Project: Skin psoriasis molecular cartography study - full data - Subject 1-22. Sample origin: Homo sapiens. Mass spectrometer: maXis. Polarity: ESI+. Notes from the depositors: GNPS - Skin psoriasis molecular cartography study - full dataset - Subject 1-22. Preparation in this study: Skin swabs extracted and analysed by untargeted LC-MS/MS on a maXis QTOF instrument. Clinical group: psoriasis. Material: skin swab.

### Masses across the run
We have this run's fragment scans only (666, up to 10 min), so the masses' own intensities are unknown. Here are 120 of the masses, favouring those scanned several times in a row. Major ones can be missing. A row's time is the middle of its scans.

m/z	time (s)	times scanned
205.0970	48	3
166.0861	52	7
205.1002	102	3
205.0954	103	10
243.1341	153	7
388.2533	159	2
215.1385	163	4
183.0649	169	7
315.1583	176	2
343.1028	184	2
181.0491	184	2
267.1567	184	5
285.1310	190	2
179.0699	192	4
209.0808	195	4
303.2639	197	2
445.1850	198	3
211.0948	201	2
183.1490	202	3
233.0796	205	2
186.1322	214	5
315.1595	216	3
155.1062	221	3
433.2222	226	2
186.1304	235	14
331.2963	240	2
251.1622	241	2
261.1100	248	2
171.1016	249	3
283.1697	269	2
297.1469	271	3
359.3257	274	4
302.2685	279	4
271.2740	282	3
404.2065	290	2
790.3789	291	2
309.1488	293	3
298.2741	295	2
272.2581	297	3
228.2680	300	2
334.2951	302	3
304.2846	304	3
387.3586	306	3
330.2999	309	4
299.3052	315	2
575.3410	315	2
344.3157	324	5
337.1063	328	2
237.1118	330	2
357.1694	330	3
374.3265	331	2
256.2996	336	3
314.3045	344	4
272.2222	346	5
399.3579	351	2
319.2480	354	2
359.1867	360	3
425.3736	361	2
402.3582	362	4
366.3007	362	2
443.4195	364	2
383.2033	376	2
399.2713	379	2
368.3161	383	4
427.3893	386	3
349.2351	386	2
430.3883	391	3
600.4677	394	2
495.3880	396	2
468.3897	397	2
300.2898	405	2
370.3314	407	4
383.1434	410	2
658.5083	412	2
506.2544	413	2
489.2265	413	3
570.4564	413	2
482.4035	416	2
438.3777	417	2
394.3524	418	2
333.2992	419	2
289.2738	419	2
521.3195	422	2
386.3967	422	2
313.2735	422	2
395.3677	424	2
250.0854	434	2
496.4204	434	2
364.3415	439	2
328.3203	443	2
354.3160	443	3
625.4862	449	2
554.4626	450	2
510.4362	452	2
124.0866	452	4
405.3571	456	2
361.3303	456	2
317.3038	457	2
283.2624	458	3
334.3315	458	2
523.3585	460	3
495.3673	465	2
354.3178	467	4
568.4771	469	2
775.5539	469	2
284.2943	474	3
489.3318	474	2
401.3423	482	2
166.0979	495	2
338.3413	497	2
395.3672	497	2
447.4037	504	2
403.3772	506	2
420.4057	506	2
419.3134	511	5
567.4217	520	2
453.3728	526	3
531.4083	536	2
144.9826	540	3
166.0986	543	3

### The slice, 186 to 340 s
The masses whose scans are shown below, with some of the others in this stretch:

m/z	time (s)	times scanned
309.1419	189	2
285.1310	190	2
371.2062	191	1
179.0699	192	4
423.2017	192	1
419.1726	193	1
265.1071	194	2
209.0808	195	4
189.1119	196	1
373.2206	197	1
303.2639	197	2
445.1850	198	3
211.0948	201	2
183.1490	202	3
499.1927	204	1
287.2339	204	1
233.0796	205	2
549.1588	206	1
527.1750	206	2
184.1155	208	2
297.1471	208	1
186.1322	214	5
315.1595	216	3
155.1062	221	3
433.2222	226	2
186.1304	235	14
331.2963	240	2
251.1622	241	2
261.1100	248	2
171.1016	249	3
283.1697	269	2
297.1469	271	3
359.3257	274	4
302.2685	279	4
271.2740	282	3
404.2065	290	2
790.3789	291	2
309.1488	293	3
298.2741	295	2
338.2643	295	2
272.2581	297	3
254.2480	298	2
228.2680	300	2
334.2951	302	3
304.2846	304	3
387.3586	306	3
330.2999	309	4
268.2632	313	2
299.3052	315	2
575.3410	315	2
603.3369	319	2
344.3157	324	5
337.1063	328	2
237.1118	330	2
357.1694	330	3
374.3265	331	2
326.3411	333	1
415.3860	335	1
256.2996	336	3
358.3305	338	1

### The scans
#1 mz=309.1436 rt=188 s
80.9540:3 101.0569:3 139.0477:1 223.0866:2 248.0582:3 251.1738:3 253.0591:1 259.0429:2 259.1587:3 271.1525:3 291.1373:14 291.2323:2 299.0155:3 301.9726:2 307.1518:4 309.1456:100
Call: Ion formula probably C15H21N2O5+. This scan alone may not settle the call.

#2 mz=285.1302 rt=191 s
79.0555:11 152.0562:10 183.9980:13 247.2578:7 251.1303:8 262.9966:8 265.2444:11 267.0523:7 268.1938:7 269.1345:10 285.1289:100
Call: Ion formula C12H22NaO6+; adduct and structure open. This ion alone may not settle the call.

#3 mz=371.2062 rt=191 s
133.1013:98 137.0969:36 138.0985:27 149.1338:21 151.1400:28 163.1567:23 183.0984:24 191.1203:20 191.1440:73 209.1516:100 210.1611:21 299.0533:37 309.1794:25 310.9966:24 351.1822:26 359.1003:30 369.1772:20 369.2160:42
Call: Ion formula C19H31O7+; adduct and structure open. Much of the strong signal is not assigned to this ion.

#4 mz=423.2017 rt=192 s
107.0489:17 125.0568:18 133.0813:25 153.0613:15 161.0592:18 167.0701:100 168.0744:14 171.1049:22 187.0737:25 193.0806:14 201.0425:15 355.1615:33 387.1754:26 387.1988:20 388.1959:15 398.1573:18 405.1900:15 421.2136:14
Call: Likely formula C22H30O8 ([M+H]+, ion C22H31O8+).

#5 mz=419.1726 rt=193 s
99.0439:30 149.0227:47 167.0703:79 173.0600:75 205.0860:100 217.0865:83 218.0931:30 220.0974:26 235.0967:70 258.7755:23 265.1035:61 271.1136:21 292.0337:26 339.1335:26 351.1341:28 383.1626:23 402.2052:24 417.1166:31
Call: [M+H]+ of C22H26O8; best candidate, uncertain: syringaresinol, COc1cc(C2OCC3C(c4cc(OC)c(O)c(OC)c4)OCC23)cc(OC)c1O. Likely class: Furanoid lignans.
Ranked candidates for C22H26O8 [M+H]+:
- syringaresinol, COc1cc(C2OCC3C(c4cc(OC)c(O)c(OC)c4)OCC23)cc(OC)c1O: 0.61
- none of these: 0.39
Peaks:
- m/z 271.1136 C20H15O+
- m/z 235.0967 C13H15O4+
- m/z 218.0931 C13H14O3+•
- m/z 217.0865 C13H13O3+
- m/z 205.0860 C12H13O3+
- m/z 173.0600 C11H9O2+
- m/z 167.0703 C9H11O3+
- m/z 149.0227 C8H5O3+
- m/z 99.0439 C5H7O2+

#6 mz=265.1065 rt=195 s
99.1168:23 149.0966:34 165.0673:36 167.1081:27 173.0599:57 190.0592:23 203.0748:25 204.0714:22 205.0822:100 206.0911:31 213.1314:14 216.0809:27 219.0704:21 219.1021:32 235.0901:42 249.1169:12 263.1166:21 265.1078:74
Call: Ion formula probably C14H17O5+. This scan alone may not settle the call.

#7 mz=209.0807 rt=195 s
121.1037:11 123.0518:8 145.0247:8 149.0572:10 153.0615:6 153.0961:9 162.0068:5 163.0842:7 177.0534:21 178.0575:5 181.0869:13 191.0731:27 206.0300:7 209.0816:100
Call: Likely formula C11H12O4 ([M+H]+, ion C11H13O4+).

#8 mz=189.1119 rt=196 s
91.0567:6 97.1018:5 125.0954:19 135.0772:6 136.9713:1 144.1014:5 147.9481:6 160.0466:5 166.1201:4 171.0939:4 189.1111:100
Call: Likely formula C9H16O4 ([M+H]+, ion C9H17O4+).

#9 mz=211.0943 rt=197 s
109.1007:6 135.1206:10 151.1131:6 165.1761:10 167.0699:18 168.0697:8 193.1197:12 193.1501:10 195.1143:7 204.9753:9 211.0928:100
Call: Ion formula probably C9H16NaO4+. This scan alone may not settle the call.

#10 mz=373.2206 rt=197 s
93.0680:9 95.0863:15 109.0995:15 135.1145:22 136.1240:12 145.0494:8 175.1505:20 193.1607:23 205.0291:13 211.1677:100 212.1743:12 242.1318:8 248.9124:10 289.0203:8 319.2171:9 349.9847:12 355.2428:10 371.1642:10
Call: Likely formula C19H32O7 ([M+H]+, ion C19H33O7+).

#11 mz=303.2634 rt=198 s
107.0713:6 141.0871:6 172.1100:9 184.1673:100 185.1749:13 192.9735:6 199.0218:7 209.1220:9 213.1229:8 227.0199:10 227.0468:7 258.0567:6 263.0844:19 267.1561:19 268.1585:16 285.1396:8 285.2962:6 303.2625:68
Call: Ion formula probably C16H35N2O3+. This scan alone may not settle the call. Much of the strong signal is not assigned to this ion.

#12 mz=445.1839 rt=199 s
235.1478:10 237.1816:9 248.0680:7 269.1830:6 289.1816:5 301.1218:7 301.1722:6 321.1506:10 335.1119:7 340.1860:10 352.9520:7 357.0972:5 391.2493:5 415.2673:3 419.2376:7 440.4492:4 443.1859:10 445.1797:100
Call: Ion formula probably C22H30NaO8+. This scan alone may not settle the call.

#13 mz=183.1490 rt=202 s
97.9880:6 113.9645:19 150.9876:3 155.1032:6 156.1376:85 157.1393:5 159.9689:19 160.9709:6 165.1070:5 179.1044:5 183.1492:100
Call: Likely formula C10H18N2O ([M+H]+, ion C10H19N2O+).
Peaks:
- m/z 183.1492 precursor
- m/z 156.1376 C9H18NO+ loss of HCN

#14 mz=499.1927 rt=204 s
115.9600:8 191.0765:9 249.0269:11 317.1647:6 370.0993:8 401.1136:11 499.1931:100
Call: Ion formula probably C25H32NaO9+. This ion alone may not settle the call.

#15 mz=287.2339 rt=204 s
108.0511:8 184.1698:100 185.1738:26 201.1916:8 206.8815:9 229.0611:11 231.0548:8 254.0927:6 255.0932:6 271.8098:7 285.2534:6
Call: Likely formula C15H30N2O3 ([M+H]+, ion C15H31N2O3+). This scan alone may not settle the call.
Ranked candidates for C15H30N2O3 [M+H]+:
- carboxymethyl-dimethyl-[3-(octanoylamino)propyl]azanium, CCCCCCCC(=O)NCCC[N+](C)(C)CC(=O)[O-]: 0.38
- none of these: 0.62
Peaks:
- m/z 184.1698 C11H22NO+

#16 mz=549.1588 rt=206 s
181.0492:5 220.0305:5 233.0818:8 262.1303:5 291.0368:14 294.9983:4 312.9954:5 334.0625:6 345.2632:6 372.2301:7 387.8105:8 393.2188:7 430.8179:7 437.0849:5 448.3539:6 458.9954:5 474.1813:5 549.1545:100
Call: Ion formula probably C24H30NaO13+. This scan alone may not settle the call.

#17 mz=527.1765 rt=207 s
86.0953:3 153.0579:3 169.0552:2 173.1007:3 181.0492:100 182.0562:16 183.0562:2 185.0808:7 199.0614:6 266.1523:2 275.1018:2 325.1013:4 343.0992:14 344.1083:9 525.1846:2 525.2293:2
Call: [M+H]+ of C24H30O13; a weak lead is COc1cc(C(=O)OCC2OC(Oc3cc(OC)c(OC)c(OC)c3)C(O)C(O)C2O)cc(OC)c1O or something close to it. Likely class: Tannins.
Ranked candidates for C24H30O13 [M+H]+:
- COc1cc(C(=O)OCC2OC(Oc3cc(OC)c(OC)c(OC)c3)C(O)C(O)C2O)cc(OC)c1O: 0.12
- COc1cc(OC)c(OC2OC(COC(=O)c3cc(OC)c(O)c(OC)c3)C(O)C(O)C2O)c(OC)c1 (in silico): 0.04
- none of these: 0.84
Peaks:
- m/z 199.0614 C9H11O5+
- m/z 185.0808 C9H13O4+
- m/z 182.0562 C9H10O4+•
- m/z 181.0492 C9H9O4+

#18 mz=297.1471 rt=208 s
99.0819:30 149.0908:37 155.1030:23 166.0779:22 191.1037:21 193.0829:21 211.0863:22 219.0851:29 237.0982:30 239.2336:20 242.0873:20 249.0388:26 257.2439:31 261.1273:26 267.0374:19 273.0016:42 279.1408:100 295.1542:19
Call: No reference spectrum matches. No formula scored well. Losses from the precursor: 2 H2O to 261.1273. Small ions: 149.0908 C5H13N2O3+.

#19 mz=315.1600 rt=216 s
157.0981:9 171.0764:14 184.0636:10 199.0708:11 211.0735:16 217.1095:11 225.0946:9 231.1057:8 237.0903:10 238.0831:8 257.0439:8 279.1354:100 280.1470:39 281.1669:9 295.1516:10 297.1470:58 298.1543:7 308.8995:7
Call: Likely formula C19H22O4 ([M+H]+, ion C19H23O4+).

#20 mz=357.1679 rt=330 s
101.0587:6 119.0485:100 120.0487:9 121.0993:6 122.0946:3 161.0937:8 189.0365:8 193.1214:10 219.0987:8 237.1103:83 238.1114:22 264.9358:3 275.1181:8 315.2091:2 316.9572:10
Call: Ion formula probably C21H25O5+. This scan alone may not settle the call.
Peaks:
- m/z 237.1103 C13H17O4+
- m/z 193.1214 C12H17O2+
- m/z 119.0485 C8H7O+
- m/z 101.0587 C5H9O2+

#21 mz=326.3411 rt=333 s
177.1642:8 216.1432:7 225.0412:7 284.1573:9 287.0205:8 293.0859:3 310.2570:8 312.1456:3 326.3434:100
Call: Ion formula probably C21H44NO+. This scan alone may not settle the call.

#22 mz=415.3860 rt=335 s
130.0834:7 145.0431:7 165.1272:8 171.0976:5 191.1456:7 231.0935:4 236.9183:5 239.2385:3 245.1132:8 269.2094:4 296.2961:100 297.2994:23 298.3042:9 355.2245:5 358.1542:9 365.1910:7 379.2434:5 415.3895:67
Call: Ion formula probably C24H51N2O3+. This scan alone may not settle the call.
Ranked candidates for C24H51N2O3 [M]+:
- CCCCCCCCCCCCCCCC(=O)NCCC[N+](C)(C)CC(O)CO: 0.49
- none of these: 0.51
Peaks:
- m/z 415.3895 precursor
- m/z 296.2961 C19H38NO+
- m/z 165.1272 C11H17O+

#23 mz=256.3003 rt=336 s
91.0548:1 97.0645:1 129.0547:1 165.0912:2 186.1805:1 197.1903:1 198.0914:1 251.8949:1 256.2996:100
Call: Ion formula probably C17H38N+. This scan alone may not settle the call.

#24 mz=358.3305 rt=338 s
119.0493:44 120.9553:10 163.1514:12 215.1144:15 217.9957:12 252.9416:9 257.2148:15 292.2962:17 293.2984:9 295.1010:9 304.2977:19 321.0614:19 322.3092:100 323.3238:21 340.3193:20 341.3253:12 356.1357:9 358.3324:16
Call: Ion formula C21H44NO3+; adduct and structure open.

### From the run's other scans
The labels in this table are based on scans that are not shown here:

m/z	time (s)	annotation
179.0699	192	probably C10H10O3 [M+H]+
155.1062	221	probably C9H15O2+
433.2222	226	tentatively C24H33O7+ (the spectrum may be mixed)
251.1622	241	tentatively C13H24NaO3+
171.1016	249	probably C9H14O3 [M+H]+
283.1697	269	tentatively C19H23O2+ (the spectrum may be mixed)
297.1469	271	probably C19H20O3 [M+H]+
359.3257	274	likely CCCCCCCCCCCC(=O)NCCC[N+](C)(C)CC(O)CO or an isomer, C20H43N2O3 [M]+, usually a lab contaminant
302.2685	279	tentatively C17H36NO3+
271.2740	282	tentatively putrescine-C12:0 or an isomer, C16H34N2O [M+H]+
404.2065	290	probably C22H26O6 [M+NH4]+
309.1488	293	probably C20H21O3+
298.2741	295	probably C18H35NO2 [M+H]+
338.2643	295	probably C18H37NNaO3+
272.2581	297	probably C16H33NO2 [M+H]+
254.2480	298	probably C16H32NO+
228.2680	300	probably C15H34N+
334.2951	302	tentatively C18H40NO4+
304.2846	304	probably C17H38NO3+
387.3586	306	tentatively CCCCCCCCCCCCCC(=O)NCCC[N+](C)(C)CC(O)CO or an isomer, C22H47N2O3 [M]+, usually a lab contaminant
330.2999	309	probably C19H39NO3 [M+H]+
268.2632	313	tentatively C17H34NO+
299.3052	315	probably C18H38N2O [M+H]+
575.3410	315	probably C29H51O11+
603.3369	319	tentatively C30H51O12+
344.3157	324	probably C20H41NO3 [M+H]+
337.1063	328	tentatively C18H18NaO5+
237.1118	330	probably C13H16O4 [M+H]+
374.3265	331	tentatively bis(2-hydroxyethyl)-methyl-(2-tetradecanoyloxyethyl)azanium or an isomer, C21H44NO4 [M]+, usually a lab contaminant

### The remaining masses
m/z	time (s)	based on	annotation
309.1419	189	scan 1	tentatively C15H21N2O5+
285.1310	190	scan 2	probably C12H22NaO6+
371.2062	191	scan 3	probably C19H31O7+ (the spectrum may be mixed)
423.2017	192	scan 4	probably C22H30O8 [M+H]+
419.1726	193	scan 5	tentatively syringaresinol, C22H26O8 [M+H]+
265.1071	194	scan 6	tentatively C14H17O5+
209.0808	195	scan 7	probably C11H12O4 [M+H]+
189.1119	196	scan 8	probably C9H16O4 [M+H]+
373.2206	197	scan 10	probably C19H32O7 [M+H]+
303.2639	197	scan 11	tentatively C16H35N2O3+ (the spectrum may be mixed)
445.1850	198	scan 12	tentatively C22H30NaO8+
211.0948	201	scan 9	tentatively C9H16NaO4+
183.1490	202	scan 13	probably C10H18N2O [M+H]+
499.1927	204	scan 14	tentatively C25H32NaO9+
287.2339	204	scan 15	probably C15H30N2O3 [M+H]+
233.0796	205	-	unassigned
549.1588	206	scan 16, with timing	probably [M+Na]+ of the molecule that gives 527.1750 (C24H30O13)
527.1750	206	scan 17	tentatively COc1cc(C(=O)OCC2OC(Oc3cc(OC)c(OC)c(OC)c3)C(O)C(O)C2O)cc(OC)c1O or an isomer, C24H30O13 [M+H]+
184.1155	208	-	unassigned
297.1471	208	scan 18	unassigned
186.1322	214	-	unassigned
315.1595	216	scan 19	probably C19H22O4 [M+H]+
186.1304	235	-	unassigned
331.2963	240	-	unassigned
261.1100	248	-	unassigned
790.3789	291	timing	probably [2M+NH4]+ of the molecule that gives 404.2065 (C22H26O6)
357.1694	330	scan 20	tentatively C21H25O5+
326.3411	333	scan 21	tentatively C21H44NO+
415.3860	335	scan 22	tentatively C24H51N2O3+
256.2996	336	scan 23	tentatively C17H38N+
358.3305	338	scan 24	probably C21H44NO3+

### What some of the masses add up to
- At 206 s, 2 masses probably come from one molecule, tentatively COc1cc(C(=O)OCC2OC(Oc3cc(OC)c(OC)c(OC)c3)C(O)C(O)C2O)cc(OC)c1O or an isomer (C24H30O13): 527.1750 [M+H]+ and 549.1588 [M+Na]+.
- At 290 s, 2 masses probably come from one molecule, C22H26O6: 404.2065 [M+NH4]+ and 790.3789 [2M+NH4]+.